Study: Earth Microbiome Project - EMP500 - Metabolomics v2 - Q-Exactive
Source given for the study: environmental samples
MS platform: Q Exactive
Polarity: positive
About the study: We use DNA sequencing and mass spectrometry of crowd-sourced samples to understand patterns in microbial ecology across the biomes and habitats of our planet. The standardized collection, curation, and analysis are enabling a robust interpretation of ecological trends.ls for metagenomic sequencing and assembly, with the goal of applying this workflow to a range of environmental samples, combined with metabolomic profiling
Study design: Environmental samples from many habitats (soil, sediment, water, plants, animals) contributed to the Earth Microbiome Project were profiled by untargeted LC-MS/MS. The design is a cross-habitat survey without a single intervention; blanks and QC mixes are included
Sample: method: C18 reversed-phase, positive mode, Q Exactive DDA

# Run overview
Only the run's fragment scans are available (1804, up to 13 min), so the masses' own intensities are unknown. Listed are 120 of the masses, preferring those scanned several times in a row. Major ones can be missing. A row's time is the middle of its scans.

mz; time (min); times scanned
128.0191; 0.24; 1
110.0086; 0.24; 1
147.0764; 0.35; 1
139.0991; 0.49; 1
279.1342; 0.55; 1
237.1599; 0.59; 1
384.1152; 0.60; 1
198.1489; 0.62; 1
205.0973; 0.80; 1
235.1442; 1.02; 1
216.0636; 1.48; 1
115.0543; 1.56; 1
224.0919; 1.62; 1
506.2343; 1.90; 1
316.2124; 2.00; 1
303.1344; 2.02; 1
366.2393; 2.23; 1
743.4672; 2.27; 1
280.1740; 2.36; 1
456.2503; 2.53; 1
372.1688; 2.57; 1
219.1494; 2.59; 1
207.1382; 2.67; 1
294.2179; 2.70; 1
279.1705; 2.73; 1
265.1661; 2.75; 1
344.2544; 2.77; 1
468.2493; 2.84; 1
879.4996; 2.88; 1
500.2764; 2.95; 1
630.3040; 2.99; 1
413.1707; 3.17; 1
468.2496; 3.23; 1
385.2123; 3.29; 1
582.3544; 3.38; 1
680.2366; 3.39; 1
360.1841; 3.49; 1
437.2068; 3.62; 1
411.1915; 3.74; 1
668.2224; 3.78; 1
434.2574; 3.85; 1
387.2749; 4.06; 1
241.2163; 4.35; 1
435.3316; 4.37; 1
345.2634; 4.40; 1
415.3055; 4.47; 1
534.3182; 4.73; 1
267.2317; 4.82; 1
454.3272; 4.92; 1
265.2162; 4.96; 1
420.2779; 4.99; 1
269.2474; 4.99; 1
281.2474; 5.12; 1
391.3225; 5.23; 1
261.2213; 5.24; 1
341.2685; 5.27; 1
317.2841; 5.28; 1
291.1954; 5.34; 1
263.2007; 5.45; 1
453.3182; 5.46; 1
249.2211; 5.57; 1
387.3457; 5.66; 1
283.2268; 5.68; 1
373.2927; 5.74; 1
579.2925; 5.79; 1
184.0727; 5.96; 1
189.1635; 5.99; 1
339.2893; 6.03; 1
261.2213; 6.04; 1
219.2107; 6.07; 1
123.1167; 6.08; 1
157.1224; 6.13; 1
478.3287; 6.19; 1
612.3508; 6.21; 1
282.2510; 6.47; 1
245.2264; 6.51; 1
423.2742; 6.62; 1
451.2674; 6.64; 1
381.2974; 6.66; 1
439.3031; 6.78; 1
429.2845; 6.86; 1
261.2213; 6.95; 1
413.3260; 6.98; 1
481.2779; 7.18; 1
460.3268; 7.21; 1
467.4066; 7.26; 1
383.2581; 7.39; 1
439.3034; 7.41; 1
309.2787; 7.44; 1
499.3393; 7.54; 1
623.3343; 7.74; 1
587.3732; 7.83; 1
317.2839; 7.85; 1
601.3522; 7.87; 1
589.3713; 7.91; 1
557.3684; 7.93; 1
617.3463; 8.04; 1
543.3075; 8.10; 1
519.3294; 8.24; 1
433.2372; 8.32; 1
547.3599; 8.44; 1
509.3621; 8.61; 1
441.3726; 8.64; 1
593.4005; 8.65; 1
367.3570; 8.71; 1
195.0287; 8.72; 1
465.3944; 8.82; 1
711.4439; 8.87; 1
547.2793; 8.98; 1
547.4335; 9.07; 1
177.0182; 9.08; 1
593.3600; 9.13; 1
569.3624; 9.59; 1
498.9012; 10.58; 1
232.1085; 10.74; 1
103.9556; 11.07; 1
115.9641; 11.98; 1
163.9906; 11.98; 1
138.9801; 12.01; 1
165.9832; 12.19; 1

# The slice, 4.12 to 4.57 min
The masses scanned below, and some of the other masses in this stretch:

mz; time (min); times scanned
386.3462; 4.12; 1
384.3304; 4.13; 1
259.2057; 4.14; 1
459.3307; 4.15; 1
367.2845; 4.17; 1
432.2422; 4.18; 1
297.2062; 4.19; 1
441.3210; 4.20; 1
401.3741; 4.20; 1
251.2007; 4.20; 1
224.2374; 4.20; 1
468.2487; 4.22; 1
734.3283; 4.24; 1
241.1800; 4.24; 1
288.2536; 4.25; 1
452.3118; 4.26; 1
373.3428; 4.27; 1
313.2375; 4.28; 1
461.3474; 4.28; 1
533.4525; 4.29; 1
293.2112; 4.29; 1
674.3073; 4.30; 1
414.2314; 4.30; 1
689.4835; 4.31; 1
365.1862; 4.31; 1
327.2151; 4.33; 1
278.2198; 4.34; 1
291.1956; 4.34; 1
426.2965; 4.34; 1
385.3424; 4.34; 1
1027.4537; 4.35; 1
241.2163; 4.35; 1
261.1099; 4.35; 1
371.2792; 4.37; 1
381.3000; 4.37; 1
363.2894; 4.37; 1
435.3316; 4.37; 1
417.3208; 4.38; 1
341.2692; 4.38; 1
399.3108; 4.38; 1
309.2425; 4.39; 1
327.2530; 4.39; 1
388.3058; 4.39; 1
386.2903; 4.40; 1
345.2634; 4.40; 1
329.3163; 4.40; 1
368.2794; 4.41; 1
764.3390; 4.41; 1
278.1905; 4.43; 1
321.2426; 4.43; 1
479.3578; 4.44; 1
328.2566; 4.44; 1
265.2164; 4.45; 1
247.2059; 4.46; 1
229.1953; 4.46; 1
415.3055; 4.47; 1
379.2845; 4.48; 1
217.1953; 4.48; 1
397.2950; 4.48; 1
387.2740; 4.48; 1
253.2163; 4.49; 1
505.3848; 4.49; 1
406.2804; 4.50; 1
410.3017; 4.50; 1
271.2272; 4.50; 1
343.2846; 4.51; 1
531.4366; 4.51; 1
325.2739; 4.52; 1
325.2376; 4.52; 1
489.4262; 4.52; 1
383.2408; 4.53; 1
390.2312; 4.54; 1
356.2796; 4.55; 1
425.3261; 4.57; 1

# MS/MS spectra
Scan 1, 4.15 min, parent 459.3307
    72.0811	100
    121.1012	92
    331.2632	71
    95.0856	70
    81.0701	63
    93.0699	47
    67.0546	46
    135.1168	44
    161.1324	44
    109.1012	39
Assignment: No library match. No confident formula. Fragments with one fitting formula: 161.1324 C12H17+, 109.1012 C8H13+, 95.0856 C7H11+, 93.0699 C7H9+, 81.0701 C6H9+, 72.0811 C4H10N+, 67.0546 C5H7+.

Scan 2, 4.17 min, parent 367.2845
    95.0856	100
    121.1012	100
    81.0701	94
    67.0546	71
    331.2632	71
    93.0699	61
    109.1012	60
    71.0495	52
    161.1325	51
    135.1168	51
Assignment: Likely formula C22H38O4 ([M+H]+, ion C22H39O4+).
Peaks:
  67.0546: C5H7+
  71.0495: C4H7O+
  81.0701: C6H9+
  93.0699: C7H9+
  95.0856: C7H11+
  109.1012: C8H13+
  161.1325: C12H17+
  331.2632: C22H35O2+ loss of 2 H2O

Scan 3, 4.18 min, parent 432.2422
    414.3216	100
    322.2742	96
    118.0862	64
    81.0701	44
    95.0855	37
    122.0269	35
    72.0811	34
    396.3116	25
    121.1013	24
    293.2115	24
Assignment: Likely formula C21H37NO6S ([M+H]+, ion C21H38NO6S+). This scan alone may not settle the call.
Peaks:
  72.0811: C4H10N+
  81.0701: C6H9+
  95.0855: C7H11+
  118.0862: C5H12NO2+
  122.0269: C3H8NO2S+
  293.2115: C18H29O3+ loss of C3H9NO3S
  322.2742: C20H36NO2+ loss of CH2O4S
Ranked candidates for C21H37NO6S [M+H]+:
  CCCCCC(O)C(C=CC(=O)CCCCCCCC(=O)O)SCC(N)C(=O)O (in silico) 9%
  CCCCCC1OC1C(CC(=O)CCCCCCCC(=O)O)SCC(N)C(=O)O (in silico) 5%
  other 86%

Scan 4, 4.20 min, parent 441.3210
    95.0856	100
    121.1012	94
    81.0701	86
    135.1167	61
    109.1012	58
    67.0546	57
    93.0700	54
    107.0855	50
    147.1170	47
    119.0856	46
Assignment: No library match. No confident formula. Fragments with one fitting formula: 147.1170 C11H15+, 119.0856 C9H11+, 109.1012 C8H13+, 107.0855 C8H11+, 95.0856 C7H11+, 93.0700 C7H9+, 81.0701 C6H9+, 67.0546 C5H7+.

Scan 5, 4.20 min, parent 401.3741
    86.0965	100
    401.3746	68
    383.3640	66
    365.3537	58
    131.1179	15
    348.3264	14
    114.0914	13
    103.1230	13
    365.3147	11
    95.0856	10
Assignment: Likely formula C23H48N2O3 ([M+H]+, ion C23H49N2O3+).
Peaks:
  86.0965: C5H12N+
  95.0856: C7H11+
  103.1230: C5H15N2+
  114.0914: C6H12NO+
  131.1179: C6H15N2O+
  348.3264: C23H42NO+ loss of 2 H2O + NH3
  365.3537: C23H45N2O+ loss of 2 H2O
  383.3640: C23H47N2O2+ loss of H2O
  401.3746: precursor
Ranked candidates for C23H48N2O3 [M+H]+:
  CCCCCCCCC(O)C(O)CCCCCCCC(=O)NCCCCCN (in silico) 12%
  other 88%

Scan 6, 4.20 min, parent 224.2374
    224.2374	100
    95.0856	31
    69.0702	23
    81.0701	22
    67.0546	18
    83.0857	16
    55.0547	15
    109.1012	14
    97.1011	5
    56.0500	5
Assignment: Ion formula C15H30N+; adduct and structure open.
Peaks:
  55.0547: C4H7+ loss of C11H23N
  56.0500: C3H6N+ loss of C12H24
  67.0546: C5H7+ loss of C10H23N
  69.0702: C5H9+ loss of C10H21N
  81.0701: C6H9+ loss of C9H21N
  83.0857: C6H11+ loss of C9H19N
  95.0856: C7H11+ loss of C8H19N
  97.1011: C7H13+ loss of C8H17N
  109.1012: C8H13+ loss of C7H17N
  224.2374: precursor

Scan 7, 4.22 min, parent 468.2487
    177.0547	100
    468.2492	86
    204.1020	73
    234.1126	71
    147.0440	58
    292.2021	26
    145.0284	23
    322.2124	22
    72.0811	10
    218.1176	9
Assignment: Ion formula C26H34N3O5+; adduct and structure open.
Peaks:
  72.0811: C4H10N+
  145.0284: C9H5O2+
  147.0440: C9H7O2+
  177.0547: C10H9O3+
  204.1020: C12H14NO2+
  218.1176: C13H16NO2+
  234.1126: C13H16NO3+
  292.2021: C16H26N3O2+ loss of C10H8O3
  322.2124: C17H28N3O3+ loss of C9H6O2
  468.2492: precursor

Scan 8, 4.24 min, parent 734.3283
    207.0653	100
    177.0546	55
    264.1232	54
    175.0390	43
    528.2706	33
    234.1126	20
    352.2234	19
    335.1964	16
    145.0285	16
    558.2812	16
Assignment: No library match. Ranked ion formulas (unconfirmed): C39H48N3O11+ 0.16.

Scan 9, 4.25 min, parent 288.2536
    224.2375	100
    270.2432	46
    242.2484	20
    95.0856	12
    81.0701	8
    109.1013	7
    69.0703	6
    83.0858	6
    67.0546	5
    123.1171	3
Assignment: Likely formula C16H33NO3 ([M+H]+, ion C16H34NO3+).
Peaks:
  67.0546: C5H7+
  69.0703: C5H9+
  81.0701: C6H9+
  83.0858: C6H11+
  95.0856: C7H11+
  109.1013: C8H13+
  224.2375: C15H30N+ loss of CH2O2 + H2O
  242.2484: C15H32NO+ loss of CH2O2
  270.2432: C16H32NO2+ loss of H2O
Ranked candidates for C16H33NO3 [M+H]+:
  CCCCCCCCCCCCCC(O)C(N)C(=O)O (in silico) 15%
  other 85%

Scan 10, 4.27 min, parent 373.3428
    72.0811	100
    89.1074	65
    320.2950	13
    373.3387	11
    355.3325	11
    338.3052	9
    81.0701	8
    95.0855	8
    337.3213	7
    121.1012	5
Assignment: Likely formula C21H44N2O3 ([M+H]+, ion C21H45N2O3+).
Peaks:
  72.0811: C4H10N+
  81.0701: C6H9+
  89.1074: C4H13N2+
  95.0855: C7H11+
  320.2950: C21H38NO+ loss of 2 H2O + NH3
  337.3213: C21H41N2O+ loss of 2 H2O
  338.3052: C21H40NO2+ loss of H2O + NH3
  355.3325: C21H43N2O2+ loss of H2O
  373.3387: precursor
Ranked candidates for C21H44N2O3 [M+H]+:
  NCCCCNC(=O)CC(O)CCCCCCCCCCCCCCO (in silico) 8%
  NCCCCNC(=O)CCCCCCCCC(O)CCCCCCCO (in silico) 3%
  CCCCCCCC(O)C(O)CCCCCCCC(=O)NCCCCN (in silico) 3%
  NCCCCNC(=O)CCCCCCCC(O)CCCCCCCCO (in silico) 3%
  other 83%

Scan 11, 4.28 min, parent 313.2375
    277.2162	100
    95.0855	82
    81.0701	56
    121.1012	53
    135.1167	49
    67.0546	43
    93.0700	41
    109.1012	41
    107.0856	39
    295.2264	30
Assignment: A weak lead: FA 18:1;O3, C18H34O5, [M+H-H2O]+.
Peaks:
  67.0546: C5H7+
  81.0701: C6H9+
  93.0700: C7H9+
  95.0855: C7H11+
  107.0856: C8H11+
  109.1012: C8H13+
  277.2162: C18H29O2+ loss of 2 H2O
  295.2264: C18H31O3+ loss of H2O

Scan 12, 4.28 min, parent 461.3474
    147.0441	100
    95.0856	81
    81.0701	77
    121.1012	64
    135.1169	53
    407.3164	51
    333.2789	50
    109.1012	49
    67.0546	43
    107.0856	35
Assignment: Likely formula C25H48O7 ([M+H]+, ion C25H49O7+).
Peaks:
  67.0546: C5H7+
  81.0701: C6H9+
  95.0856: C7H11+
  107.0856: C8H11+
  109.1012: C8H13+
  147.0441: C9H7O2+
  333.2789: C22H37O2+
  407.3164: C25H43O4+ loss of 3 H2O

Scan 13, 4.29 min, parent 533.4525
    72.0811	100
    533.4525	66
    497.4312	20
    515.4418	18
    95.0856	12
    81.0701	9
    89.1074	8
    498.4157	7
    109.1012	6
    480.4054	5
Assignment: Likely formula C29H60N2O6 ([M+H]+, ion C29H61N2O6+). Likely class: Fatty Acyls.
Peaks:
  72.0811: C4H10N+
  81.0701: C6H9+
  89.1074: C4H13N2+
  95.0856: C7H11+
  109.1012: C8H13+
  480.4054: C29H54NO4+ loss of 2 H2O + NH3
  497.4312: C29H57N2O4+ loss of 2 H2O
  498.4157: C29H56NO5+ loss of H2O + NH3
  515.4418: C29H59N2O5+ loss of H2O
  533.4525: precursor

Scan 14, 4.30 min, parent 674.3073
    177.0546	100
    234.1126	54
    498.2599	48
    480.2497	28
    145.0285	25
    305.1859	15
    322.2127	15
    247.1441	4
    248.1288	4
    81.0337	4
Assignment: [M+H]+ of C37H43N3O9; best candidate, uncertain: N(1),N(5),N(10)-triferuloyl spermidine, COc1cc(C=CC(=O)NCCCCN(CCCNC(=O)C=Cc2ccc(O)c(OC)c2)C(=O)C=Cc2ccc(O)c(OC)c2)ccc1O. Likely class: Cinnamic acids and derivatives.
Peaks:
  81.0337: C5H5O+
  145.0285: C9H5O2+
  177.0546: C10H9O3+
  234.1126: C13H16NO3+
  247.1441: C14H19N2O2+
  248.1288: C14H18NO3+
  305.1859: C17H25N2O3+
  322.2127: C17H28N3O3+
  480.2497: C27H34N3O5+ loss of C10H10O4
  498.2599: C27H36N3O6+ loss of C10H8O3
Ranked candidates for C37H43N3O9 [M+H]+:
  N(1),N(5),N(10)-triferuloyl spermidine, COc1cc(C=CC(=O)NCCCCN(CCCNC(=O)C=Cc2ccc(O)c(OC)c2)C(=O)C=Cc2ccc(O)c(OC)c2)ccc1O 54%
  COc1cc(C=CC(=O)C(CCCNCCCN)N(C(=O)C=Cc2ccc(O)c(OC)c2)C(=O)C=Cc2ccc(O)c(OC)c2)ccc1O 4%
  other 42%

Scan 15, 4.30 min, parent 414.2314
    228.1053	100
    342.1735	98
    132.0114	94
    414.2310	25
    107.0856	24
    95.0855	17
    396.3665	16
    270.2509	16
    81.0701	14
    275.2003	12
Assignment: Ion formula C21H36NO5S+; adduct and structure open.
Peaks:
  81.0701: C6H9+
  95.0855: C7H11+
  107.0856: C8H11+
  132.0114: C4H6NO2S+
  228.1053: C11H18NO2S+ loss of C10H18O3
  275.2003: C18H27O2+ loss of C3H9NO3S
  342.1735: C17H28NO4S+ loss of C4H8O
  414.2310: precursor

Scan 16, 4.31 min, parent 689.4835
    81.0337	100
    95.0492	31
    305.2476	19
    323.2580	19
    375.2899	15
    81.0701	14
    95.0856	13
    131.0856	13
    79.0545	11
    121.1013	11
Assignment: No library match. Ranked ion formulas (unconfirmed): C37H69O11+ 0.82. If right, neutral C37H68O11, [M+H]+. Under C37H69O11+: assigned ions: 375.2899 C24H39O3+, 323.2580 C20H35O3+, 305.2476 C20H33O2+, 131.0856 C10H11+, 95.0856 C7H11+, 95.0492 C6H7O+, 81.0701 C6H9+, 81.0337 C5H5O+, 79.0545 C6H7+.

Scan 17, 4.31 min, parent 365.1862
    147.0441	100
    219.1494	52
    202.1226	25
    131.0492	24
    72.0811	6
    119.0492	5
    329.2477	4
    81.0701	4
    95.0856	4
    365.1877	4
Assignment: Likely formula C22H24N2O3 ([M+H]+, ion C22H25N2O3+). Likely class: Cinnamic acids and derivatives.
Peaks:
  72.0811: C4H10N+
  119.0492: C8H7O+
  131.0492: C9H7O+
  147.0441: C9H7O2+
  202.1226: C13H16NO+ loss of C9H9NO2
  219.1494: C13H19N2O+ loss of C9H6O2
  365.1877: precursor
Ranked candidates for C22H24N2O3 [M+H]+:
  O=C(C=Cc1ccccc1)NCCCCNC(=O)C=Cc1ccc(O)cc1 (in silico) 20%
  other 80%

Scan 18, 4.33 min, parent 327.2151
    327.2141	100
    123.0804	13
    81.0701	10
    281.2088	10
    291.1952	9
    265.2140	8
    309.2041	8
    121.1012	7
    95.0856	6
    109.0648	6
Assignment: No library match. Ranked ion formulas (unconfirmed): C16H32NaO5+ 0.14. Precursor loses H2O to 309.2041, 2 H2O to 291.1952, CH2O2 to 281.2088. Fragments with one fitting formula: 123.0804 C8H11O+, 109.0648 C7H9O+, 95.0856 C7H11+, 81.0701 C6H9+.

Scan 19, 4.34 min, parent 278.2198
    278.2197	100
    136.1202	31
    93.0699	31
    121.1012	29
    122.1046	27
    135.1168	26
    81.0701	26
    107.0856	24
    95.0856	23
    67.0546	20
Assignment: Ion formula C18H29O2+; adduct and structure open. What was isolated is the M+1 isotope of that ion.

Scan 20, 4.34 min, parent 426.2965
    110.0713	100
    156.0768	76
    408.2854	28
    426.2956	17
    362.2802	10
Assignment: Likely formula C22H39N3O5 ([M+H]+, ion C22H40N3O5+).
Peaks:
  110.0713: C5H8N3+
  156.0768: C6H10N3O2+
  362.2802: C21H36N3O2+ loss of CH2O2 + H2O
  408.2854: C22H38N3O4+ loss of H2O
  426.2956: precursor
Ranked candidates for C22H39N3O5 [M+H]+:
  O=C(CCCCCCCCC(O)CCCCCCO)NC(Cc1cnc[nH]1)C(=O)O (in silico) 11%
  O=C(CC(O)CCCCCCCCCCCCCO)NC(Cc1c[nH]cn1)C(=O)O (in silico) 6%
  other 83%

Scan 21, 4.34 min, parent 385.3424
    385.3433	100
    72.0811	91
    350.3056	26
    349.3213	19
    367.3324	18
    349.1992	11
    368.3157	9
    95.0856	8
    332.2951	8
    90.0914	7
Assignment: Likely formula C22H44N2O3 ([M+H]+, ion C22H45N2O3+).
Peaks:
  72.0811: C4H10N+
  90.0914: C4H12NO+
  95.0856: C7H11+
  332.2951: C22H38NO+ loss of 2 H2O + NH3
  349.3213: C22H41N2O+ loss of 2 H2O
  350.3056: C22H40NO2+ loss of H2O + NH3
  367.3324: C22H43N2O2+ loss of H2O
  368.3157: C22H42NO3+ loss of NH3
  385.3433: precursor

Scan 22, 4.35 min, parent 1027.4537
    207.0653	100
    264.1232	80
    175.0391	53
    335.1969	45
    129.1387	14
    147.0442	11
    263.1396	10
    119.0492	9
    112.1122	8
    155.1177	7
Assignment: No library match. No confident formula. Fragments with one fitting formula: 155.1177 C8H15N2O+, 129.1387 C7H17N2+, 112.1122 C7H14N+.

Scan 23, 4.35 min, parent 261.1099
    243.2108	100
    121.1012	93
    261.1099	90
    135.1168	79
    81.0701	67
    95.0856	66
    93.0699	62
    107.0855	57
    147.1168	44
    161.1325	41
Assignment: Likely formula C13H18O4 ([M+Na]+, ion C13H18NaO4+).
Peaks:
  81.0701: C6H9+ loss of C7H9NaO4
  93.0699: C7H9+ loss of C6H9NaO4
  95.0856: C7H11+ loss of C6H7NaO4
  107.0855: C8H11+ loss of C5H7NaO4
  147.1168: C11H15+ loss of C2H3NaO4
  261.1099: precursor

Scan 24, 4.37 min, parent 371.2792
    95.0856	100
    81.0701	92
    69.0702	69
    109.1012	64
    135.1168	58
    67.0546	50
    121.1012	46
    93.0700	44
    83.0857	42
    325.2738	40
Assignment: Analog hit: MG 18:1 | [M+H]+ | delta +13.9793 | +O -H2. 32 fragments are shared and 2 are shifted. That gives C21H38O5 ([M+H]+). Probably CH2 oxidized to a carbonyl; the site is not known. Treat the relationship as a lead only.
Peaks:
  67.0546: C5H7+
  69.0702: C5H9+
  81.0701: C6H9+
  83.0857: C6H11+
  93.0700: C7H9+
  95.0856: C7H11+
  109.1012: C8H13+

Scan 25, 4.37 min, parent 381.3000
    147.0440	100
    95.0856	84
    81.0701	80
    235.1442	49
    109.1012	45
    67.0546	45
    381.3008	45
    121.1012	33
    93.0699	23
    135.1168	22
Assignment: Likely formula C23H40O4 ([M+H]+, ion C23H41O4+). Likely class: Glycerolipids.
Peaks:
  67.0546: C5H7+
  81.0701: C6H9+
  93.0699: C7H9+
  95.0856: C7H11+
  109.1012: C8H13+
  147.0440: C9H7O2+
  381.3008: precursor

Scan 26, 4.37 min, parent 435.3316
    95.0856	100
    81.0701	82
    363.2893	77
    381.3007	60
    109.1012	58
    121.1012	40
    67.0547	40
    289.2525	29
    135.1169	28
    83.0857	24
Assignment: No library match. Ranked ion formulas (unconfirmed): C23H47O7+ 0.84. If right, neutral C23H46O7, [M+H]+. Under C23H47O7+: assigned product ions: 381.3007 C23H41O4+, 363.2893 C23H39O3+, 289.2525 C20H33O+, 109.1012 C8H13+, 95.0856 C7H11+, 83.0857 C6H11+, 81.0701 C6H9+, 67.0547 C5H7+. Precursor loses 3 H2O to 381.3007.

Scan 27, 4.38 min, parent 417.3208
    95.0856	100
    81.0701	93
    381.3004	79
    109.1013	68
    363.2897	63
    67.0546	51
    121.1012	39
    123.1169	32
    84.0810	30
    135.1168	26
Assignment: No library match. No confident formula. Precursor loses 2 H2O to 381.3004, 3 H2O to 363.2897. Fragments with one fitting formula: 123.1169 C9H15+, 109.1013 C8H13+, 95.0856 C7H11+, 84.0810 C5H10N+, 81.0701 C6H9+, 67.0546 C5H7+. Commonly read as 84.0810 (lysine or pipecolate immonium), though other structures fit.

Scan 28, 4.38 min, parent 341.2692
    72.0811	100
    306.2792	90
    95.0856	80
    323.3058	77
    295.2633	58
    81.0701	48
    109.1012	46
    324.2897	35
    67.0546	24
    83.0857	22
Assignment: Ion formula probably C20H37O4+.
Peaks:
  67.0546: C5H7+
  81.0701: C6H9+
  83.0857: C6H11+
  95.0856: C7H11+
  109.1012: C8H13+
  295.2633: C19H35O2+ loss of CH2O2

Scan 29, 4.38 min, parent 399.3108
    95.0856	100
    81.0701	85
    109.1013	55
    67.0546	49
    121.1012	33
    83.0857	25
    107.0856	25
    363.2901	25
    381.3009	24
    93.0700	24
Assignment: Ion formula C23H43O5+; adduct and structure open. This ion alone may not settle the call.
Peaks:
  67.0546: C5H7+
  81.0701: C6H9+
  83.0857: C6H11+
  93.0700: C7H9+
  95.0856: C7H11+
  107.0856: C8H11+
  109.1013: C8H13+
  363.2901: C23H39O3+ loss of 2 H2O
  381.3009: C23H41O4+ loss of H2O

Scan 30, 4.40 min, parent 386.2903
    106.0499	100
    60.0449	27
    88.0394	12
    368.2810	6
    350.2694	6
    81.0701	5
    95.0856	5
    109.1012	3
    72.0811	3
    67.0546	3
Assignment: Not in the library, but it fragments like 3-hydroxyhexadecanoyl serine (CCCCCCCCCCCCCC(O)CC(=O)NC(CO)C(=O)O) offset by +26.0157 = +C2H2. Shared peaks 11, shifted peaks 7. That gives C21H39NO5 ([M+H]+). Likely change: C2H2 more (two carbons and a double bond).
Peaks:
  60.0449: C2H6NO+
  67.0546: C5H7+
  81.0701: C6H9+
  88.0394: C3H6NO2+
  95.0856: C7H11+
  106.0499: C3H8NO3+
  109.1012: C8H13+
  350.2694: C21H36NO3+ loss of 2 H2O

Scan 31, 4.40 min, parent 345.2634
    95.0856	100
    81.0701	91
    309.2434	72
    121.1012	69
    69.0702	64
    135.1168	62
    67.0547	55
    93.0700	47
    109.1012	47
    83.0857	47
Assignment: A weak lead: MG 16:1;O, C19H36O5, [M+H]+.
Peaks:
  67.0547: C5H7+
  69.0702: C5H9+
  81.0701: C6H9+
  83.0857: C6H11+
  93.0700: C7H9+
  95.0856: C7H11+
  109.1012: C8H13+
  309.2434: C19H33O3+ loss of 2 H2O

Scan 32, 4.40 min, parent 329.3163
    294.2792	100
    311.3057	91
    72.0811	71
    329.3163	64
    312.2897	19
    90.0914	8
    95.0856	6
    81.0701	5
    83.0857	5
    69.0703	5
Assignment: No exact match. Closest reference: 3-hydroxylauroyl putrescine, CCCCCCCCCC(O)CC(=O)NCCCCN ([M+H]+ 287.2693), shifted by +42.0470 (+C3H6). 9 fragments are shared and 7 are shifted. Formula C19H40N2O2, [M+H]+. Suggests C3H6 more (longer chain). The scaffold is a hypothesis.
Peaks:
  69.0703: C5H9+
  72.0811: C4H10N+
  81.0701: C6H9+
  83.0857: C6H11+
  95.0856: C7H11+
  294.2792: C19H36NO+ loss of H2O + NH3
  311.3057: C19H39N2O+ loss of H2O
  312.2897: C19H38NO2+ loss of NH3
  329.3163: precursor

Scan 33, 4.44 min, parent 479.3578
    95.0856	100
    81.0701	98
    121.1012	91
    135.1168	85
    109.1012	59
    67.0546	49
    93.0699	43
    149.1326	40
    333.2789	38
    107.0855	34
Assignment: Ion formula probably C25H51O8+. This ion alone may not settle the call.
Peaks:
  67.0546: C5H7+
  81.0701: C6H9+
  93.0699: C7H9+
  95.0856: C7H11+
  107.0855: C8H11+
  109.1012: C8H13+
  149.1326: C11H17+
  333.2789: C22H37O2+

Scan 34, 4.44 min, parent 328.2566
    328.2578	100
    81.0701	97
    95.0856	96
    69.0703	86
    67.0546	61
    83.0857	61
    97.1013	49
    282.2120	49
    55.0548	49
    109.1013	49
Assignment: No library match. No confident formula. Fragments with one fitting formula: 109.1013 C8H13+, 97.1013 C7H13+, 95.0856 C7H11+, 83.0857 C6H11+, 81.0701 C6H9+, 69.0703 C5H9+, 67.0546 C5H7+.

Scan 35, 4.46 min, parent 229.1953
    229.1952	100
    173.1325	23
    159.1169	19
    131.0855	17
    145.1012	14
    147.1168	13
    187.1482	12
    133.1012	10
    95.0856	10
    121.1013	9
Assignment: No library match. No confident formula. Precursor loses C3H6 to 187.1482, C4H8 to 173.1325. Fragments with one fitting formula: 173.1325 C13H17+, 159.1169 C12H15+, 147.1168 C11H15+, 145.1012 C11H13+, 133.1012 C10H13+, 131.0855 C10H11+, 95.0856 C7H11+.

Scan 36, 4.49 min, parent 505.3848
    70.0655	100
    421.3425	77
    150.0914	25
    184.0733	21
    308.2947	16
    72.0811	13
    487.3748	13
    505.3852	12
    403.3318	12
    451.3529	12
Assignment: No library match. Ranked ion formulas (unconfirmed): C26H53N2O7+ 0.77. If right, neutral C26H52N2O7, [M+H]+. Under C26H53N2O7+: peaks explained: 487.3748 C26H51N2O6+, 451.3529 C26H47N2O4+, 421.3425 C25H45N2O3+, 403.3318 C25H43N2O2+, 308.2947 C20H38NO+, 150.0914 C9H12NO+, 72.0811 C4H10N+, 70.0655 C4H8N+. Precursor loses H2O to 487.3748, 3 H2O to 451.3529.

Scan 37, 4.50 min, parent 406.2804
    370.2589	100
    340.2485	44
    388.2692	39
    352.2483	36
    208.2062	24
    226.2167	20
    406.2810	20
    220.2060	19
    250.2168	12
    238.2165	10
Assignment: Likely formula C20H39NO7 ([M+H]+, ion C20H40NO7+).
Peaks:
  208.2062: C14H26N+ loss of C6H14O7
  220.2060: C15H26N+
  226.2167: C14H28NO+ loss of C6H12O6
  238.2165: C15H28NO+ loss of C5H12O6
  340.2485: C19H34NO4+
  352.2483: C20H34NO4+ loss of 3 H2O
  370.2589: C20H36NO5+ loss of 2 H2O
  388.2692: C20H38NO6+ loss of H2O
  406.2810: precursor
Ranked candidates for C20H39NO7 [M+H]+:
  CCCCCCCCCC=CC(O)C(CO)NCC1(O)OCC(O)C(O)C1O (in silico) 8%
  CCCCCCCCCCCC(O)C(C=O)NCC(=O)C(O)C(O)C(O)CO (in silico) 3%
  other 89%

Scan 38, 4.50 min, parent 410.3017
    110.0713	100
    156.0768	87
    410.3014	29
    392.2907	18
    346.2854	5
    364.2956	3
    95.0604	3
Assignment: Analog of C14:0 N-Acyl Histidine (CCCCCCCCCCCCCC(=O)NC(Cc1c[nH]cn1)C(=O)O); mass difference +44.0262, +C2H4O. (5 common, 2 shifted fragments) Likely C22H39N3O4, observed as [M+H]+.
Peaks:
  95.0604: C5H7N2+
  110.0713: C5H8N3+
  156.0768: C6H10N3O2+
  364.2956: C21H38N3O2+ loss of CH2O2
  392.2907: C22H38N3O3+ loss of H2O
  410.3014: precursor

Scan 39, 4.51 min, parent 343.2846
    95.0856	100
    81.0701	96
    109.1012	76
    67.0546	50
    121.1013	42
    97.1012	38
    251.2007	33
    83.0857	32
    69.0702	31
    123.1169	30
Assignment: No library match. No confident formula. Fragments with one fitting formula: 123.1169 C9H15+, 109.1012 C8H13+, 97.1012 C7H13+, 95.0856 C7H11+, 83.0857 C6H11+, 81.0701 C6H9+, 69.0702 C5H9+, 67.0546 C5H7+.

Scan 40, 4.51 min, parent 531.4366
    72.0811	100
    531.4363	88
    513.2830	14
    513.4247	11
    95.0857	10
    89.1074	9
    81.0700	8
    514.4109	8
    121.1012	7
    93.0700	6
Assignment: Ion formula probably C29H59N2O6+. This ion alone may not settle the call.
Peaks:
  72.0811: C4H10N+
  81.0700: C6H9+
  89.1074: C4H13N2+
  93.0700: C7H9+
  95.0857: C7H11+
  513.4247: C29H57N2O5+ loss of H2O
  514.4109: C29H56NO6+ loss of NH3
  531.4363: precursor

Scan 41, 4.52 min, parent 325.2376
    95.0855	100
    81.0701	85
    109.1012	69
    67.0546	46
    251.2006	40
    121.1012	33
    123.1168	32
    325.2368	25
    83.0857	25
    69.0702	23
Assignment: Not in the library, but it fragments like MG 18:3 offset by -28.0313 = -C2H4. (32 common, 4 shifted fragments) That gives C19H32O4 ([M+H]+). Reads as C2H4 fewer (chain two carbons shorter). Treat the relationship as a lead only.
Peaks:
  67.0546: C5H7+
  69.0702: C5H9+
  81.0701: C6H9+
  83.0857: C6H11+
  95.0855: C7H11+
  109.1012: C8H13+
  123.1168: C9H15+
  325.2368: precursor

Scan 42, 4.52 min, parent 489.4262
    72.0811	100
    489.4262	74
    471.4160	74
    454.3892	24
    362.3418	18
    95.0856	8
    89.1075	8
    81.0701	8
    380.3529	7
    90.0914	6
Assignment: Likely formula C27H56N2O5 ([M+H]+, ion C27H57N2O5+). Likely class: Fatty Acyls.
Peaks:
  72.0811: C4H10N+
  81.0701: C6H9+
  89.1075: C4H13N2+
  90.0914: C4H12NO+
  95.0856: C7H11+
  362.3418: C24H44NO+
  380.3529: C24H46NO2+
  454.3892: C27H52NO4+ loss of H2O + NH3
  471.4160: C27H55N2O4+ loss of H2O
  489.4262: precursor
Ranked candidates for C27H56N2O5 [M+H]+:
  NCCCCNC(=O)CCCCCCCCCCCCCCCCCC(O)COCC(O)CO (in silico) 11%
  NCCCCNC(=O)CC(O)CCCCCCCCCCCCCCCCCOCC(O)CO (in silico) 3%
  other 86%

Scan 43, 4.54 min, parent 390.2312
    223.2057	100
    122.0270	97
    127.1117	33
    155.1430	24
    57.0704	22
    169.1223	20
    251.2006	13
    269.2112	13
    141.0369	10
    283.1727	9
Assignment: Likely formula C19H35NO5S ([M+H]+, ion C19H36NO5S+).
Peaks:
  57.0704: C4H9+
  122.0270: C3H8NO2S+
  127.1117: C8H15O+
  141.0369: C7H9OS+
  155.1430: C10H19O+
  169.1223: C10H17O2+
  223.2057: C15H27O+ loss of C4H9NO4S
  251.2006: C16H27O2+ loss of C3H9NO3S
  269.2112: C16H29O3+ loss of C3H7NO2S
  283.1727: C16H27O2S+ loss of C3H9NO3

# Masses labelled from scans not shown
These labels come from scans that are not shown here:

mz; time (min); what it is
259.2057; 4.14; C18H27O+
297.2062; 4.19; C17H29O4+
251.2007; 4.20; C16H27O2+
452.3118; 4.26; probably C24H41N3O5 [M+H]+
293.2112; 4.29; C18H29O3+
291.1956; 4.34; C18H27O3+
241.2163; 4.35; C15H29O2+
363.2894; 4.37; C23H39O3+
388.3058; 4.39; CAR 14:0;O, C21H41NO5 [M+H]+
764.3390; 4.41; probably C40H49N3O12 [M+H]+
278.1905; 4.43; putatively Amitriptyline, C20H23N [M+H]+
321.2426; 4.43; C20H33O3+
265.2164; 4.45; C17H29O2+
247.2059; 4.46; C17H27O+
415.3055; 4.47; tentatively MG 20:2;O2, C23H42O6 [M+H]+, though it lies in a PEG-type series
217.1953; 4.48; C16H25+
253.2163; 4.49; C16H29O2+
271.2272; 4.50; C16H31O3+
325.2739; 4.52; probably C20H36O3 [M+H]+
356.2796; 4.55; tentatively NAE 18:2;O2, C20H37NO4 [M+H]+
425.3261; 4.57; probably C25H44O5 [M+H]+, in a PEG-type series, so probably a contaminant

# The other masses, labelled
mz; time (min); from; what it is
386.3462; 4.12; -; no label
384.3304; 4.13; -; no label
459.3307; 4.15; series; probably an ethoxylated polymer, in a series with steps of C2H4O
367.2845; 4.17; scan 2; probably C22H38O4 [M+H]+
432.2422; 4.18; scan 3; probably C21H37NO6S [M+H]+
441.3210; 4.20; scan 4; no label
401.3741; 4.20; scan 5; probably C23H48N2O3 [M+H]+
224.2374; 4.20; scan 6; C15H30N+
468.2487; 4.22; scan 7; C26H34N3O5+
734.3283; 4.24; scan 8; no label
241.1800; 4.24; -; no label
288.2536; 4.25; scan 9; probably C16H33NO3 [M+H]+
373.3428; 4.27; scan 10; probably C21H44N2O3 [M+H]+
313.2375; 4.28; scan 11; tentatively FA 18:1;O3, C18H34O5 [M+H-H2O]+
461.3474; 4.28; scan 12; probably C25H48O7 [M+H]+, in a PEG-type series, so probably a contaminant
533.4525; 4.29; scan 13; probably C29H60N2O6 [M+H]+
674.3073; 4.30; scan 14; tentatively N(1),N(5),N(10)-triferuloyl spermidine, C37H43N3O9 [M+H]+
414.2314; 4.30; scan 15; C21H36NO5S+
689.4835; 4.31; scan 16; no label
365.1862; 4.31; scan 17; probably C22H24N2O3 [M+H]+
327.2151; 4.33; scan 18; no label
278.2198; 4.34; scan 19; perhaps an isotope peak of C18H29O2+
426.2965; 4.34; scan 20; probably C22H39N3O5 [M+H]+
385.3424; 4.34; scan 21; probably C22H44N2O3 [M+H]+
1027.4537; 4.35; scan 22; no label
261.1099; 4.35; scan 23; probably C13H18O4 [M+Na]+
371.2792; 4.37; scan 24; probably C21H38O5 [M+H]+, in a PEG-type series, so probably a contaminant
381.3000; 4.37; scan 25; probably C23H40O4 [M+H]+, in a PEG-type series, so probably a contaminant
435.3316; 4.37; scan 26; no label
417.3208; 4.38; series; probably an ethoxylated polymer, in a series with steps of C2H4O
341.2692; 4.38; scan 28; tentatively C20H37O4+
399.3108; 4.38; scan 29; probably C23H43O5+, in a PEG-type series, so probably a contaminant
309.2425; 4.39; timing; probably [M+H-2H2O]+ of the molecule that gives 345.2634 (tentatively MG 16:1;O)
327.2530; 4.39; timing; probably [M+H-H2O]+ of the molecule that gives 345.2634 (tentatively MG 16:1;O)
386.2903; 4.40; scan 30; probably C21H39NO5 [M+H]+
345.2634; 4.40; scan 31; tentatively MG 16:1;O, C19H36O5 [M+H]+
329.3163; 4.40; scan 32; probably C19H40N2O2 [M+H]+
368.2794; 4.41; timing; probably [M+H-H2O]+ of the molecule that gives 386.2903 (C21H39NO5)
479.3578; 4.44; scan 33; tentatively C25H51O8+
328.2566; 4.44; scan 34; no label
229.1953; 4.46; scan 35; no label
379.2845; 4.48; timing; probably [M+H-2H2O]+ of the molecule that gives 415.3055 (tentatively MG 20:2;O2), though it lies in a PEG-type series
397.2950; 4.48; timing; probably [M+H-H2O]+ of the molecule that gives 415.3055 (tentatively MG 20:2;O2), though it lies in a PEG-type series
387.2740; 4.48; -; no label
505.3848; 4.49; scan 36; no label
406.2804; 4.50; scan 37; probably C20H39NO7 [M+H]+
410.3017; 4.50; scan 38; probably C22H39N3O4 [M+H]+
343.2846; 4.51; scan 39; no label
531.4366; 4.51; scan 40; tentatively C29H59N2O6+
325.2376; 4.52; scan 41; probably C19H32O4 [M+H]+
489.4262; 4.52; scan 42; probably C27H56N2O5 [M+H]+
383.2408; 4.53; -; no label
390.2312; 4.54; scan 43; probably C19H35NO5S [M+H]+

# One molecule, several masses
- At 4.40 min, 2 masses probably come from one molecule, C21H39NO5: 386.2903 [M+H]+ and 368.2794 [M+H-H2O]+.
- At 4.40 min, 3 masses probably come from one molecule, tentatively MG 16:1;O (C19H36O5): 345.2634 [M+H]+, 327.2530 [M+H-H2O]+ and 309.2425 [M+H-2H2O]+.
- At 4.47 min, 3 masses probably come from one molecule, tentatively MG 20:2;O2 (C23H42O6), though it lies in a PEG-type series: 415.3055 [M+H]+, 397.2950 [M+H-H2O]+ and 379.2845 [M+H-2H2O]+.